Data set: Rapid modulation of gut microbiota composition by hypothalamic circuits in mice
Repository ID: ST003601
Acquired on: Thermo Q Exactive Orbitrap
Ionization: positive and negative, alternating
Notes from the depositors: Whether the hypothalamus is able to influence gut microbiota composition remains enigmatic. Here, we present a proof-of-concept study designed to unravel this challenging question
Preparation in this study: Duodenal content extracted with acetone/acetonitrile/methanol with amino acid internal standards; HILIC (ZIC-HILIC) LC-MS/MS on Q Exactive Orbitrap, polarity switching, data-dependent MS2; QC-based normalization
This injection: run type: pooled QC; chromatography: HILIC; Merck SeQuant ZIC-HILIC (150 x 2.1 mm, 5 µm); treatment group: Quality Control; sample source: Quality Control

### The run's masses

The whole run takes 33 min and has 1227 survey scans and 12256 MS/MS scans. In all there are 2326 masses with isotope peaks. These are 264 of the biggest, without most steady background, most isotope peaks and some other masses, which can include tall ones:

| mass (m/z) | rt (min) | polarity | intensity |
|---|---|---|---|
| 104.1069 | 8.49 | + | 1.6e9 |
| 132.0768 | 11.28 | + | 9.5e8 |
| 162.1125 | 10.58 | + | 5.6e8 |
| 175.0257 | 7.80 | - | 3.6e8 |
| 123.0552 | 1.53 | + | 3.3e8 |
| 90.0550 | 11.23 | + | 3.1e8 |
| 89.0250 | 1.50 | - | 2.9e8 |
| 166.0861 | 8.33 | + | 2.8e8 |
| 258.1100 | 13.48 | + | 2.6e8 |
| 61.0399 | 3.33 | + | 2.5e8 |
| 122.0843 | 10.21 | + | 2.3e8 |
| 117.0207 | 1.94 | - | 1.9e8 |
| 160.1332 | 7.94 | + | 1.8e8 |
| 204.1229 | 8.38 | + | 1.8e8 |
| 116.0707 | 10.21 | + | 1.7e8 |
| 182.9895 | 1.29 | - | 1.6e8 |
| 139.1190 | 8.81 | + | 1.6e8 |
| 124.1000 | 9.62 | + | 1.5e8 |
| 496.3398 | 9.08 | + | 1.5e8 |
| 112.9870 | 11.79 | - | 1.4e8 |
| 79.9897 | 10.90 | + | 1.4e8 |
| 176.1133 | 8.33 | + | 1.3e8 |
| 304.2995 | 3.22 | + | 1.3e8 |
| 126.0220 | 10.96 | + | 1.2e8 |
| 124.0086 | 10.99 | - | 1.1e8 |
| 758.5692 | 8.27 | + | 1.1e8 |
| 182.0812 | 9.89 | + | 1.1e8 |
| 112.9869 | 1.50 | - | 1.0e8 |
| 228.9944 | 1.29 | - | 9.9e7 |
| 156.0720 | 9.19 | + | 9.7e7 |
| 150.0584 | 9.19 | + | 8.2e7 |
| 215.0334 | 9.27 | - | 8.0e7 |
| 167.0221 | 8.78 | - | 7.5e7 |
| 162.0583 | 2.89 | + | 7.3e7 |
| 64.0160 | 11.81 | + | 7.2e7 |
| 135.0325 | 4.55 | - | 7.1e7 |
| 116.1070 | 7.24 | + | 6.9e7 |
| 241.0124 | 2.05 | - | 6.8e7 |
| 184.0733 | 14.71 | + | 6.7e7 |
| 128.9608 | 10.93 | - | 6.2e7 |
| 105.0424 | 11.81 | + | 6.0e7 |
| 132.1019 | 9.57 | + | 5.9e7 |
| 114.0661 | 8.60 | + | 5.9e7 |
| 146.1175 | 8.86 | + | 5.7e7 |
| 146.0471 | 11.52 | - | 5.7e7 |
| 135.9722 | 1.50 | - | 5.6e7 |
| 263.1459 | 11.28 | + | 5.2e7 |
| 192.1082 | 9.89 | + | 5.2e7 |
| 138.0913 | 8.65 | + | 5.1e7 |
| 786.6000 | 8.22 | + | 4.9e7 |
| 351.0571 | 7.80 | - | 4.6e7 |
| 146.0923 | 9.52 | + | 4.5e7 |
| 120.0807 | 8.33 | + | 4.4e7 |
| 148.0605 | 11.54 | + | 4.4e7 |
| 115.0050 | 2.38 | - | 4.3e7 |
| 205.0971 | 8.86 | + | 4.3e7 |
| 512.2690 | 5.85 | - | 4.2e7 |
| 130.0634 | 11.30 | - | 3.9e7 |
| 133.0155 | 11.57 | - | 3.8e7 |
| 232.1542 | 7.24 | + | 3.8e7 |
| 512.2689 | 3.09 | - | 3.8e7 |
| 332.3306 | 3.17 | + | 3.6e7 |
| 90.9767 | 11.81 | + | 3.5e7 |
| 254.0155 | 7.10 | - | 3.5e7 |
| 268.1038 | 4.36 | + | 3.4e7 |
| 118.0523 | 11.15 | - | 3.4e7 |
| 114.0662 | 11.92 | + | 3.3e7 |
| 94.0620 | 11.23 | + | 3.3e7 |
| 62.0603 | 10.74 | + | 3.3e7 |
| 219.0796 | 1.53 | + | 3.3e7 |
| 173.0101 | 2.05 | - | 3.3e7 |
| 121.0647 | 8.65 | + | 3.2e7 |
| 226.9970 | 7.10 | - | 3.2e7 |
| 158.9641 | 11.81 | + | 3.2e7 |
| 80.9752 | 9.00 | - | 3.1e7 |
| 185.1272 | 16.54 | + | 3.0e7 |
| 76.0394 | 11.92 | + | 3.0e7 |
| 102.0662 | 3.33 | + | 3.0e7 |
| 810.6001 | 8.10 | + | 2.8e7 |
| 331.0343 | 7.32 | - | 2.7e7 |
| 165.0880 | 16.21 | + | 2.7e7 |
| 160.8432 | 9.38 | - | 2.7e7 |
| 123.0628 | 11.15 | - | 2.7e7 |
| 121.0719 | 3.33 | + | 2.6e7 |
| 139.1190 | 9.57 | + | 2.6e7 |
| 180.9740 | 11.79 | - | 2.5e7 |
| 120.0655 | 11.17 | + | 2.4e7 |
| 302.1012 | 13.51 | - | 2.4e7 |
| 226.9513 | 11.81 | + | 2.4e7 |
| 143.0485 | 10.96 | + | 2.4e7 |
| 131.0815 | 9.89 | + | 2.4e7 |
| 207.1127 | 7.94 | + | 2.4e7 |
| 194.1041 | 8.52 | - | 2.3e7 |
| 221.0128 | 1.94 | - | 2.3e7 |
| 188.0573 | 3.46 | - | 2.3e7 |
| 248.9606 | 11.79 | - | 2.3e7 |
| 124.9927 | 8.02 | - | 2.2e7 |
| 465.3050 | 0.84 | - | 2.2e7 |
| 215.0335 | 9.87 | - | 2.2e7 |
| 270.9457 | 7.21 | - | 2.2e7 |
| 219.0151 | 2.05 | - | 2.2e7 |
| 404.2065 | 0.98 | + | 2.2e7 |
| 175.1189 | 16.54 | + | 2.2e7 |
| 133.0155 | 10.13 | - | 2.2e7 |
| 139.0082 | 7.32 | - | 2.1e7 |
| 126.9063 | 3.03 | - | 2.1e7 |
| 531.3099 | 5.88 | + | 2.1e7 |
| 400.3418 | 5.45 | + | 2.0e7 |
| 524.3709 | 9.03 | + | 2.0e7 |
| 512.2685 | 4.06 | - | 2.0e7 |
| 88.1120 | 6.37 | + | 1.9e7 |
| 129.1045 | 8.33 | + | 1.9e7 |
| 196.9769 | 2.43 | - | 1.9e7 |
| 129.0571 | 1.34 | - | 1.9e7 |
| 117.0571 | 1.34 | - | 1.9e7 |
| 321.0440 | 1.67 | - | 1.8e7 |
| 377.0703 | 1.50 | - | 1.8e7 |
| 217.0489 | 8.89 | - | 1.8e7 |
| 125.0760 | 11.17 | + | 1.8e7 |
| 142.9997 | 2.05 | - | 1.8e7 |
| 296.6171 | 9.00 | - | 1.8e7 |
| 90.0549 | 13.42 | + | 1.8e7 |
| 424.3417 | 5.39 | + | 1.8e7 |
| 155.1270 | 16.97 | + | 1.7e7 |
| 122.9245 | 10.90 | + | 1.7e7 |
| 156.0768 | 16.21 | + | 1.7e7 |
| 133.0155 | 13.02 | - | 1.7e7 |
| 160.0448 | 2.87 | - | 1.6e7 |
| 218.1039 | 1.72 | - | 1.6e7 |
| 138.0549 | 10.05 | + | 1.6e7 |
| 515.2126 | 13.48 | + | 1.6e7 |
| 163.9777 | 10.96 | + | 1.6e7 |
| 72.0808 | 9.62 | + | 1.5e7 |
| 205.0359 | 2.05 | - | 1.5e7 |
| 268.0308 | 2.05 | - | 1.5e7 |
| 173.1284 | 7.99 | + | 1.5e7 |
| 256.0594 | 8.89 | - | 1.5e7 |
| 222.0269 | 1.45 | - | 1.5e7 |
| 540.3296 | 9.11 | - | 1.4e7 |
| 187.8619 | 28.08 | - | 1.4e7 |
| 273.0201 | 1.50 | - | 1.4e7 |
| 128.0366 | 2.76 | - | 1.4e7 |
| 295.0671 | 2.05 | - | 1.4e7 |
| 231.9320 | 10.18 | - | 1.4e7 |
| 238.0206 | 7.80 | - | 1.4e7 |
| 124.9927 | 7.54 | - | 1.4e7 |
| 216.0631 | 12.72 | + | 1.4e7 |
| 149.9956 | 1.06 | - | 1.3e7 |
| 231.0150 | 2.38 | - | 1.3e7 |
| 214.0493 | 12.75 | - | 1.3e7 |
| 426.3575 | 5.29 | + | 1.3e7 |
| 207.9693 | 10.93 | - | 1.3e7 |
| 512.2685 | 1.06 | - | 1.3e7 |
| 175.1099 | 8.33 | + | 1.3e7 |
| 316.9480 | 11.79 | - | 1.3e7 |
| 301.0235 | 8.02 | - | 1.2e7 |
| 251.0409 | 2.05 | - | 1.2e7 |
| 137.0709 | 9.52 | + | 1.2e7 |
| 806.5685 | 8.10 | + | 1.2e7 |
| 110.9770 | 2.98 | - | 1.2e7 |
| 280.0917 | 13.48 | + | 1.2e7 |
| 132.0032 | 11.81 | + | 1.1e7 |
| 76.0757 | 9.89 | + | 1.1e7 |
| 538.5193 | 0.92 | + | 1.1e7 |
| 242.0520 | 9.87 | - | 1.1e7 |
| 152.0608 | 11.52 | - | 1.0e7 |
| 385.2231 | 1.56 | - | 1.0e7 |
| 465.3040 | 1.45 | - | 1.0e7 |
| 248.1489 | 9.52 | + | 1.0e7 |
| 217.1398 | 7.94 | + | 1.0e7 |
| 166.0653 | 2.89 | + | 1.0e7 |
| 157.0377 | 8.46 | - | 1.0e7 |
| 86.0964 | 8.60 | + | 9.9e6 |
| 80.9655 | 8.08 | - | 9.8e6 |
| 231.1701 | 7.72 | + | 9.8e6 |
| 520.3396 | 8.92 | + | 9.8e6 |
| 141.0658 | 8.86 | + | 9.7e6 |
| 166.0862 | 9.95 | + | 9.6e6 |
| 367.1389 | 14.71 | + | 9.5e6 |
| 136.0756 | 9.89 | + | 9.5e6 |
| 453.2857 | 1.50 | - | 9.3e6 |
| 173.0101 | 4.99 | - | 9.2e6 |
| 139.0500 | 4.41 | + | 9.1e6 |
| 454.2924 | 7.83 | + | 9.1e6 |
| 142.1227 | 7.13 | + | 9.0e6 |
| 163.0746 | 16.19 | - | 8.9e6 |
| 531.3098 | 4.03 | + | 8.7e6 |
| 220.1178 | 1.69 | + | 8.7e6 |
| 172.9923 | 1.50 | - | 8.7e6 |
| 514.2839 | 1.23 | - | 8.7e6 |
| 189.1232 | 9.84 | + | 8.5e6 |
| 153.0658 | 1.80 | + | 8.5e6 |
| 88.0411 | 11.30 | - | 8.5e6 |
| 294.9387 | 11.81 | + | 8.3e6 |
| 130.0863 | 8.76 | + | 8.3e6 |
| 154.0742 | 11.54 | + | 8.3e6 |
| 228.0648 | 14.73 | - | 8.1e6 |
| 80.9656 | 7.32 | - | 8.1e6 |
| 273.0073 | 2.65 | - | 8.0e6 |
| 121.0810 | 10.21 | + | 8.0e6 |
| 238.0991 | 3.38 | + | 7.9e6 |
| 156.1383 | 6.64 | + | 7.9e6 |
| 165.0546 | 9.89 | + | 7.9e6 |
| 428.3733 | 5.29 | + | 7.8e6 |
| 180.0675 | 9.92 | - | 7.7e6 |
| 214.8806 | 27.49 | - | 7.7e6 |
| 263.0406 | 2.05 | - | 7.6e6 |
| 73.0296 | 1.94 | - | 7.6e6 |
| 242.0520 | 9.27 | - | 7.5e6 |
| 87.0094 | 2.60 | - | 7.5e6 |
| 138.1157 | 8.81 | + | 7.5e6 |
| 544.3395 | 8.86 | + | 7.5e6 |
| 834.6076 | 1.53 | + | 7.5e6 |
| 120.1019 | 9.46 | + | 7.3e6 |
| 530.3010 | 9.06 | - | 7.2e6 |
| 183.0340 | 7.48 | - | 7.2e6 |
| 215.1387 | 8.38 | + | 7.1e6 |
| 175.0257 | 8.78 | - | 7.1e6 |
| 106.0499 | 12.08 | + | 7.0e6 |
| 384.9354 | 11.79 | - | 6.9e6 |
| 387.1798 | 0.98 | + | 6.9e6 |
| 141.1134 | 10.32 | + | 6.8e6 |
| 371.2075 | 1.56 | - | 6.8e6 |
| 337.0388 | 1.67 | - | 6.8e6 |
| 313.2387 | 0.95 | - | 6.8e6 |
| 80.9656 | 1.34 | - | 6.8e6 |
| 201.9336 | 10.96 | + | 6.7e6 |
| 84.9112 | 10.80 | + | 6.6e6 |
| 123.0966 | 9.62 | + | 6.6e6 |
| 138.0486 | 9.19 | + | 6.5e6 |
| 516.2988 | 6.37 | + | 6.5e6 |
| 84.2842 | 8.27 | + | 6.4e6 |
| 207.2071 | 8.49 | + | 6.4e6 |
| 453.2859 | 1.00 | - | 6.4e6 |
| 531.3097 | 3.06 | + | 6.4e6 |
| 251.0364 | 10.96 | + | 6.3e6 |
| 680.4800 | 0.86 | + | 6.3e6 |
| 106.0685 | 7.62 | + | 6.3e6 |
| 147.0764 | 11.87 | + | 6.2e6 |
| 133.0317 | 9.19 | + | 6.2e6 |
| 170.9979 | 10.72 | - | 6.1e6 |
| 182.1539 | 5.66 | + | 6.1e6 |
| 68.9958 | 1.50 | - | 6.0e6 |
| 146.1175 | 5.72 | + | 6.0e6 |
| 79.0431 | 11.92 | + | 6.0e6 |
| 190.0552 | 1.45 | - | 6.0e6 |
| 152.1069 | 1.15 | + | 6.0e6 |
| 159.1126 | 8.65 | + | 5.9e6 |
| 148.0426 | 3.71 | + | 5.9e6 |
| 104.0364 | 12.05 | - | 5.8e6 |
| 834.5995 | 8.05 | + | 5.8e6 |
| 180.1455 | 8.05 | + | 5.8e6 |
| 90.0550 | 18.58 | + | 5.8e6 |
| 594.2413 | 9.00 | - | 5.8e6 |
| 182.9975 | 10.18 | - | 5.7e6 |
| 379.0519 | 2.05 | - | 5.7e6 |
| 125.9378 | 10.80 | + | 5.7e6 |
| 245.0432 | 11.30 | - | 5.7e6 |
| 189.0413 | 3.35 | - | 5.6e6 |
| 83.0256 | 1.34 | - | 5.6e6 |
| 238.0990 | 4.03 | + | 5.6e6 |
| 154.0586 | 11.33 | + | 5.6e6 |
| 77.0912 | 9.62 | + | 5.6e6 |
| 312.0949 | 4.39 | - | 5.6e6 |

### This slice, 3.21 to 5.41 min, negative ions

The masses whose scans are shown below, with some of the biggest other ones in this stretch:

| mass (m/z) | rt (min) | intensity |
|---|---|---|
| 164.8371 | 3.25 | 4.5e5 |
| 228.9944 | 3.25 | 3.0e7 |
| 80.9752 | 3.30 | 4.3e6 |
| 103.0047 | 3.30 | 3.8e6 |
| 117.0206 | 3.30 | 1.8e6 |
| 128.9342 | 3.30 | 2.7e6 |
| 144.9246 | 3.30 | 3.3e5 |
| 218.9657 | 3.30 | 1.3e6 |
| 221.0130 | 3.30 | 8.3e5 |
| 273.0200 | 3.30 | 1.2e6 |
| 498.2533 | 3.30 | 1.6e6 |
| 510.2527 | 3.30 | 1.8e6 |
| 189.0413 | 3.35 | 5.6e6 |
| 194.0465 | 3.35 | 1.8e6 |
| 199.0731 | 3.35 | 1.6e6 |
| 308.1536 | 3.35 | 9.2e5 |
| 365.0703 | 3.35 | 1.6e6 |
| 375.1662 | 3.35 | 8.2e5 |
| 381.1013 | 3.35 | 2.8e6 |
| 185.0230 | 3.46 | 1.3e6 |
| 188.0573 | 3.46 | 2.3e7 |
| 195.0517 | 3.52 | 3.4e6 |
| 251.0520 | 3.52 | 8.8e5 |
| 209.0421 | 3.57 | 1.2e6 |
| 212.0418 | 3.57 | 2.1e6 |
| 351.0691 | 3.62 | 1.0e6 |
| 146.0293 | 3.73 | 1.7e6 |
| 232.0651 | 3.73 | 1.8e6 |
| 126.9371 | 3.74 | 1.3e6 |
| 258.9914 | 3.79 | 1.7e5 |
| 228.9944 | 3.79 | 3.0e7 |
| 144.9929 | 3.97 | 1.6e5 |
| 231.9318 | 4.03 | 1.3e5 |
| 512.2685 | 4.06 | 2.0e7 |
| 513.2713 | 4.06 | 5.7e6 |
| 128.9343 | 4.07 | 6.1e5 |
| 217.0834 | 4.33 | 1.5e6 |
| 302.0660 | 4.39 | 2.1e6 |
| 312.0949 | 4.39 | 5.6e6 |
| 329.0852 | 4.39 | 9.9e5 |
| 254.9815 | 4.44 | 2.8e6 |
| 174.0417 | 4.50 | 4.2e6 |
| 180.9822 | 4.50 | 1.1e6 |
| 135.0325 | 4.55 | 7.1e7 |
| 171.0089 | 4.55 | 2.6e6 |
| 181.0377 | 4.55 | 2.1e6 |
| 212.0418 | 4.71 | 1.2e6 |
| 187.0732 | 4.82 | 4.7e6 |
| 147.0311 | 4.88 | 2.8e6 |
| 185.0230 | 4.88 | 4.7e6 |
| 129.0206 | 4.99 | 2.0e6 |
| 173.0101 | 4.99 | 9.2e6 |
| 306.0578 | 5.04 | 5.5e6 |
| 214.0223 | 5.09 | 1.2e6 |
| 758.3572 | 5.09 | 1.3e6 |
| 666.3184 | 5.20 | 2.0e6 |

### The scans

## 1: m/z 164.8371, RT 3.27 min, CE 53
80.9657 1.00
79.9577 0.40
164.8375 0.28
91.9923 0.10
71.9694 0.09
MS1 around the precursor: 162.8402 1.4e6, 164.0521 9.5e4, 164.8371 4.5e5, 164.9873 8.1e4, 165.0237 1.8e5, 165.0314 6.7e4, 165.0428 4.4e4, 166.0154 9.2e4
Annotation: Reads as inorganic or metal-containing ion. (p = 0.65)

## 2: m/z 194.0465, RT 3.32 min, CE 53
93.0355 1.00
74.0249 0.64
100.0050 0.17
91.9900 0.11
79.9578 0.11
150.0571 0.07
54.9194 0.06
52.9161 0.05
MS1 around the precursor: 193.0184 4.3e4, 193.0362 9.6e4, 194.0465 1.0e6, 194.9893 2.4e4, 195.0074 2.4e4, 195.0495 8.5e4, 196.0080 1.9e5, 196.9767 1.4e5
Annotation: Best structure, with high confidence: 4-Hydroxyhippuric acid, O=C(O)CNC(=O)c1ccc(O)cc1 (C9H9NO4, [M-H]-). (p = 0.93).
Assigned peaks: 150.0571 = C8H8NO2- loss of CO2; 100.0050 = C3H2NO3- loss of C6H6O; 93.0355 = C6H5O- (piece *c1ccc(O)cc1); 74.0249 = C2H4NO2- glycinate
Possible structures for C9H9NO4 [M-H]- (probability): 0.93 4-Hydroxyhippuric acid, O=C(O)CNC(=O)c1ccc(O)cc1; 0.07 none of these

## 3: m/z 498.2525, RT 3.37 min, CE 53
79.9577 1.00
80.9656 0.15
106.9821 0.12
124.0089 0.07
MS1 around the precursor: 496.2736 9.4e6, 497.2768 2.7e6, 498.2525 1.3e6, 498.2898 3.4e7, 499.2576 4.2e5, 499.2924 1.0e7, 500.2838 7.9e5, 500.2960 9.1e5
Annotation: Ion C25H40NO7S-, likely [M-H]- of C25H41NO7S; structure open. (p = 0.72) The spectrum may be mixed.
Assigned peaks: 80.9656 = HO3S-
Possible structures for C25H41NO7S [M-H]- (probability): 0.12 CC(CC(=O)NCCS(=O)(=O)O)C1CCC2C3C(=O)CC4CC(O)CCC4(C)C3CC(O)C12C (in silico); 0.88 none of these

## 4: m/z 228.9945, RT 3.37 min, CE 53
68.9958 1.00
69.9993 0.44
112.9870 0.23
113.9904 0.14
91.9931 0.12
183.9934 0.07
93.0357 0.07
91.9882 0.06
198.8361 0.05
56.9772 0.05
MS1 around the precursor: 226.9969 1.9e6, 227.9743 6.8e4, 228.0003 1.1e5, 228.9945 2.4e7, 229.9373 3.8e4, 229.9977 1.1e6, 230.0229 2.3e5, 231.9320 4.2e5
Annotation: Ion formula C4H3F6O4-; adduct and structure open. This scan alone may not settle the call. (p = 0.97).
Assigned peaks: 68.9958 = CF3-

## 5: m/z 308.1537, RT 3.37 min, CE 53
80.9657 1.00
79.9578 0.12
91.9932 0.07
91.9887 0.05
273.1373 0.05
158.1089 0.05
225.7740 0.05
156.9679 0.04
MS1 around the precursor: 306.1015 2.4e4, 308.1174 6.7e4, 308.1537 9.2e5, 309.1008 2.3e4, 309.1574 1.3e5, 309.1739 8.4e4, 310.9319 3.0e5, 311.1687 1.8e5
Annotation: Ion C13H26NO5S-, likely [M-H]- of C13H27NO5S; structure open. (p = 0.97).
Assigned peaks: 80.9657 = HO3S-

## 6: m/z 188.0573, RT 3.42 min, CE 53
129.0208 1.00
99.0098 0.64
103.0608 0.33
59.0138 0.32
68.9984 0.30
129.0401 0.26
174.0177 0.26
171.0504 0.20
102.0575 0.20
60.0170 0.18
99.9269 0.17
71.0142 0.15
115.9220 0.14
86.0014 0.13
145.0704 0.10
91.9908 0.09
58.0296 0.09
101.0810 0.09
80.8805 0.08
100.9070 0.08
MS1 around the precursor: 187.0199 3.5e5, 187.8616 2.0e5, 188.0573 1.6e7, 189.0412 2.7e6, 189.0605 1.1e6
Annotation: Mass differences fit C3H2O3 to 102.0575, C5H7NO3 to 59.0138. No confident formula. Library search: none.

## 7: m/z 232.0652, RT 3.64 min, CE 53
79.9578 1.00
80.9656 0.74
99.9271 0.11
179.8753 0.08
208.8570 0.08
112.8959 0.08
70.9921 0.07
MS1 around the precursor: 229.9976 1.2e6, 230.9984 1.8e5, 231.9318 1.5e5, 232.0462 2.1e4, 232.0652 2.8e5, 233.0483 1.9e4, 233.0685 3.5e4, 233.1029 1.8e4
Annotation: Ranked ion formulas (unconfirmed): C9H14NO4S-, score 0.60. Top candidate: [M-H]- of C9H15NO4S. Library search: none.

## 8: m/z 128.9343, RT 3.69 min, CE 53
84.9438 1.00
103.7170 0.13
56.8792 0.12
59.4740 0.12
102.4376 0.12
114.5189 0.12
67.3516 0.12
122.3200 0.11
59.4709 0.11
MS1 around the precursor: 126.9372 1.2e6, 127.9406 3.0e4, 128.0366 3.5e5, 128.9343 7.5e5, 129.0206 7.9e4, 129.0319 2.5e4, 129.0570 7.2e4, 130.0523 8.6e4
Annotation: Reads as inorganic or metal-containing ion. This scan alone may not settle the call. (p = 0.78)

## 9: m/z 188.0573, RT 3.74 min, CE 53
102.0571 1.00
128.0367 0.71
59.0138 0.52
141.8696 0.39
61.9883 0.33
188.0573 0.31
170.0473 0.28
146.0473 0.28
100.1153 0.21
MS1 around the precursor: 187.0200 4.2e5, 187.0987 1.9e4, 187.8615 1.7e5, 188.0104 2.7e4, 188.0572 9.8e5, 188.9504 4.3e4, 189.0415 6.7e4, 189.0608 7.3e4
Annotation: Mass differences fit H2O to 170.0473, C2H4O2 to 128.0367, C3H2O3 to 102.0571, C5H7NO3 to 59.0138. No confident formula. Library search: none.

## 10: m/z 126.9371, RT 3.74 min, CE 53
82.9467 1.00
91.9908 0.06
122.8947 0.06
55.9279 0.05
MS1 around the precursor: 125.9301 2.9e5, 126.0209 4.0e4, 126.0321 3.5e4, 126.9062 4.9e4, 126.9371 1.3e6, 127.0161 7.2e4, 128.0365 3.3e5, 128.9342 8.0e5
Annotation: Reads as inorganic or metal-containing ion. (p = 0.65)

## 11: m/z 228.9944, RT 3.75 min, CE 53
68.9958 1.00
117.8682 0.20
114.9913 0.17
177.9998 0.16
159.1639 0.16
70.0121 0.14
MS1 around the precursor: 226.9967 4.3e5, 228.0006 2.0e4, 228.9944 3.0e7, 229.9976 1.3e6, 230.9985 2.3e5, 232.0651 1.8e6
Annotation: Ion formula C4H3F6O4-; adduct and structure open. This scan alone may not settle the call. (p = 0.96).
Assigned peaks: 68.9958 = CF3-

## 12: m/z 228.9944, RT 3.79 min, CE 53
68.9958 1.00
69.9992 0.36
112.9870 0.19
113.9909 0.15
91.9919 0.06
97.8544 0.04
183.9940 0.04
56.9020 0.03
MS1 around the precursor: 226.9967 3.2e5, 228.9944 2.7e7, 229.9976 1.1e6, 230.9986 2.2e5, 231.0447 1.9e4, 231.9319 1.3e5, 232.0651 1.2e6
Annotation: Ion formula C4H3F6O4-; adduct and structure open. This scan alone may not settle the call. (p = 0.96).
Assigned peaks: 68.9958 = CF3-

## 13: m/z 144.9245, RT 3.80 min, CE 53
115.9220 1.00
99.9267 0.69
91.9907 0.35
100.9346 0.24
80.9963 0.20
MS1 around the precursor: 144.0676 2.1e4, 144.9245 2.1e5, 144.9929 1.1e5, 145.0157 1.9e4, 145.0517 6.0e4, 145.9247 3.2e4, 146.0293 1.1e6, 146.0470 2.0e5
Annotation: Reads as inorganic or metal-containing ion. (p = 0.80)

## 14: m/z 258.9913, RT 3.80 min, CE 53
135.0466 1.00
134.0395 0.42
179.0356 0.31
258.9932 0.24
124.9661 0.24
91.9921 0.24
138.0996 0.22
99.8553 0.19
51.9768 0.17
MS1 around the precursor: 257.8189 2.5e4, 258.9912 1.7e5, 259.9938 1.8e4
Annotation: Ion formula C9H7O7S-; adduct and structure open. This scan alone may not settle the call.

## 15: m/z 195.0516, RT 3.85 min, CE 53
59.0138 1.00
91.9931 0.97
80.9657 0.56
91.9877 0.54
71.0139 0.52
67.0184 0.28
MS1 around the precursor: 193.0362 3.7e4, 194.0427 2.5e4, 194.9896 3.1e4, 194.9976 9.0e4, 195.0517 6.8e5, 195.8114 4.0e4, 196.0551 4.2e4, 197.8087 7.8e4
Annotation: Tentative composition C6H11O7-. This ion alone may not settle the call. Much of the strong signal is not assigned to this ion.

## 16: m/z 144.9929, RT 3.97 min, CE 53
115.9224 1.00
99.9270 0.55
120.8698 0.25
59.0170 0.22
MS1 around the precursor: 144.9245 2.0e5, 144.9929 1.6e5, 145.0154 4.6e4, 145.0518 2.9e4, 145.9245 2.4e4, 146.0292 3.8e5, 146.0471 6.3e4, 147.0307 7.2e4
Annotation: Reads as inorganic or metal-containing ion. (p = 0.65) The spectrum may be mixed.

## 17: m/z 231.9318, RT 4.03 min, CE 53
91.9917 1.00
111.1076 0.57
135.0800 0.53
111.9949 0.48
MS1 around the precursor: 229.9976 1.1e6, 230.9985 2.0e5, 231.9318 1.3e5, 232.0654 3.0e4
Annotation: Reads as inorganic or metal-containing ion. This scan alone may not settle the call. (p = 0.78)

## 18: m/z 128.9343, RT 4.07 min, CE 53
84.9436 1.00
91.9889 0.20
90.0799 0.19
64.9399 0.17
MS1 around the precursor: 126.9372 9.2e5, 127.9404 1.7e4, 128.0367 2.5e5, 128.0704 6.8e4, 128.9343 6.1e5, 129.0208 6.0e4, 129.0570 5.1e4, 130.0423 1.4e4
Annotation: Reads as inorganic or metal-containing ion. (p = 0.65)

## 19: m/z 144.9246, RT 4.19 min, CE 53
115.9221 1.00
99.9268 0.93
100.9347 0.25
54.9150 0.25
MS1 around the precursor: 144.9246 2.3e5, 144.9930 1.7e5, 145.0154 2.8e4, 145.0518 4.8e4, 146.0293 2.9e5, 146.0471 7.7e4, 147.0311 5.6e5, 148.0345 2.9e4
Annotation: Reads as inorganic or metal-containing ion. (p = 0.80) The spectrum may be mixed.

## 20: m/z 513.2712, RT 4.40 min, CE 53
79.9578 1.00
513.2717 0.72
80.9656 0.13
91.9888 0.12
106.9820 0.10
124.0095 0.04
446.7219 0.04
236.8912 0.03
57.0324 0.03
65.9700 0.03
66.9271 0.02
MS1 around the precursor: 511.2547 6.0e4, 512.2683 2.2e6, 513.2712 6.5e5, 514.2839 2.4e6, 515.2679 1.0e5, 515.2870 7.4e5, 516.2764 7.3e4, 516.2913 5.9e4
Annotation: Ion C26H42NO7S-, likely [M-H]- of C26H43NO7S; structure open. The selected precursor is its M+1 isotope peak. (p = 0.83)

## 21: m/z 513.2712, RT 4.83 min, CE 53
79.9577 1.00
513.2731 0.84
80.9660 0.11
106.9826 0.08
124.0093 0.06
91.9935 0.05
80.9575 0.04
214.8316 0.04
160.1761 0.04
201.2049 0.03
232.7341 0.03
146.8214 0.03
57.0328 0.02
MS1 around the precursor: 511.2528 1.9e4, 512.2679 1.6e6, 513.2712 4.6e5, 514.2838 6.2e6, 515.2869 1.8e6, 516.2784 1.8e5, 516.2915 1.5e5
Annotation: Ion C26H42NO7S-, likely [M-H]- of C26H43NO7S; structure open. The selected precursor is its M+1 isotope peak. (p = 0.91)

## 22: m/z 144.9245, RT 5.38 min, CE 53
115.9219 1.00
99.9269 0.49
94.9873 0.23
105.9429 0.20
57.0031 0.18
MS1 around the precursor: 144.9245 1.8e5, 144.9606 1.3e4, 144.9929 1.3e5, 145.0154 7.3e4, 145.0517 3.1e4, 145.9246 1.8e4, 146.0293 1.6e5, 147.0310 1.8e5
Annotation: Reads as inorganic or metal-containing ion. (p = 0.65) The spectrum may be mixed.

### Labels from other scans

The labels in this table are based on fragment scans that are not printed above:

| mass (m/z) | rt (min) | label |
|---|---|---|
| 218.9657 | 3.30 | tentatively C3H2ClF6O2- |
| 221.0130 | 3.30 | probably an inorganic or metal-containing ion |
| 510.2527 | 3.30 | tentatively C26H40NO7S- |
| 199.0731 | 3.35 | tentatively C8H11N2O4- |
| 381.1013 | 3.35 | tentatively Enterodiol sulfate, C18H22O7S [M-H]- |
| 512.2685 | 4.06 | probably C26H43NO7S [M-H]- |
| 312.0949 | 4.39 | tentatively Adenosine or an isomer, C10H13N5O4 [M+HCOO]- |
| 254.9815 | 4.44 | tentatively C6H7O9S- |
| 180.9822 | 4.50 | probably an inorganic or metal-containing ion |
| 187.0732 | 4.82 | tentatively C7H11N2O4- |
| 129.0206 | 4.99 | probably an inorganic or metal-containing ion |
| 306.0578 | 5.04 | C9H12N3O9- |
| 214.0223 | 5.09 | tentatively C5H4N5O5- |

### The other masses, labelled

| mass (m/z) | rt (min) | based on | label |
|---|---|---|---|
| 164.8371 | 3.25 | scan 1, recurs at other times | probably an inorganic or metal-containing ion (perhaps background, or a peak's tail) |
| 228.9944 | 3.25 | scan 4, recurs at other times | probably C4H3F6O4- (perhaps background, or a peak's tail) |
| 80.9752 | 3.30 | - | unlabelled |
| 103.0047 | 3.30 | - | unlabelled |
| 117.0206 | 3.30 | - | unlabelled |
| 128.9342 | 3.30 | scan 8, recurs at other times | probably an inorganic or metal-containing ion (perhaps background, or a peak's tail) |
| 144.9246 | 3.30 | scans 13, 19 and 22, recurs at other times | probably an inorganic or metal-containing ion (perhaps background, or a peak's tail) |
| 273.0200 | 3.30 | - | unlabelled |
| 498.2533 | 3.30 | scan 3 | probably C25H41NO7S [M-H]- (the spectrum may be mixed) |
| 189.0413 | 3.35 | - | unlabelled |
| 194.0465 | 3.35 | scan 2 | 4-Hydroxyhippuric acid, C9H9NO4 [M-H]- |
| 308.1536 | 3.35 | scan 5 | probably C13H27NO5S [M-H]- |
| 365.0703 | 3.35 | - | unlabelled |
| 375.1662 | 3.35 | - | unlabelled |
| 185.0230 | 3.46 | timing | probably [M+Cl]- of the molecule that gives 195.0517 (tentatively C5H10O5) |
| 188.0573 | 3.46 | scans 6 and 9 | unlabelled |
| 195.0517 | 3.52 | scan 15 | tentatively C6H11O7- (the spectrum may be mixed), which with 185.0230 and 212.0418 fits [M+HCOO]- of C5H10O5 |
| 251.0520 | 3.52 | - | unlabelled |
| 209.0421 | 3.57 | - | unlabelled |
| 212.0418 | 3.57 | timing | probably [M+NO3]- of the molecule that gives 195.0517 (tentatively C5H10O5) |
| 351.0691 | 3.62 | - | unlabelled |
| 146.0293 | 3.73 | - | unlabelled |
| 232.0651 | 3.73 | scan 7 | unlabelled |
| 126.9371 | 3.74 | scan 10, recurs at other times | probably an inorganic or metal-containing ion (perhaps background, or a peak's tail) |
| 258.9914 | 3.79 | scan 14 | probably C9H7O7S- |
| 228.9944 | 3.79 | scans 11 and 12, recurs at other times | probably C4H3F6O4- (perhaps background, or a peak's tail) |
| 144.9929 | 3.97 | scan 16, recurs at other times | probably an inorganic or metal-containing ion (perhaps background, or a peak's tail) |
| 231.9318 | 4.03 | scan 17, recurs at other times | probably an inorganic or metal-containing ion (perhaps background, or a peak's tail) |
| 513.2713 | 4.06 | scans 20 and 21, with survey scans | probably an isotope peak of 512.2685 |
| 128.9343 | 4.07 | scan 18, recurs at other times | probably an inorganic or metal-containing ion (perhaps background, or a peak's tail) |
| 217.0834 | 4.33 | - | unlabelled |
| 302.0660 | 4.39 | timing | probably [M+Cl]- of the molecule that gives 312.0949 (tentatively Adenosine or an isomer) |
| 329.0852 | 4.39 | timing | probably [M+NO3]- of the molecule that gives 312.0949 (tentatively Adenosine or an isomer) |
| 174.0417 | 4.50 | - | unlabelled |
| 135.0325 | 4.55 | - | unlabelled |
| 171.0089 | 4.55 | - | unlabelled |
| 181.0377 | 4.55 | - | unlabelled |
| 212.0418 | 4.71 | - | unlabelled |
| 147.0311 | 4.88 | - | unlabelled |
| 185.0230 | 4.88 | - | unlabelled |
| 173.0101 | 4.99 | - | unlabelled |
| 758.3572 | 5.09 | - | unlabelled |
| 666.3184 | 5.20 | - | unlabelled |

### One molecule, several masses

- At 3.52 min, 3 masses probably come from one molecule, C5H10O5: 195.0517 [M+HCOO]-, 185.0230 [M+Cl]- and 212.0418 [M+NO3]-.
- At 4.39 min, 3 masses probably come from one molecule, tentatively Adenosine or an isomer (C10H13N5O4): 312.0949 [M+HCOO]-, 302.0660 [M+Cl]- and 329.0852 [M+NO3]-.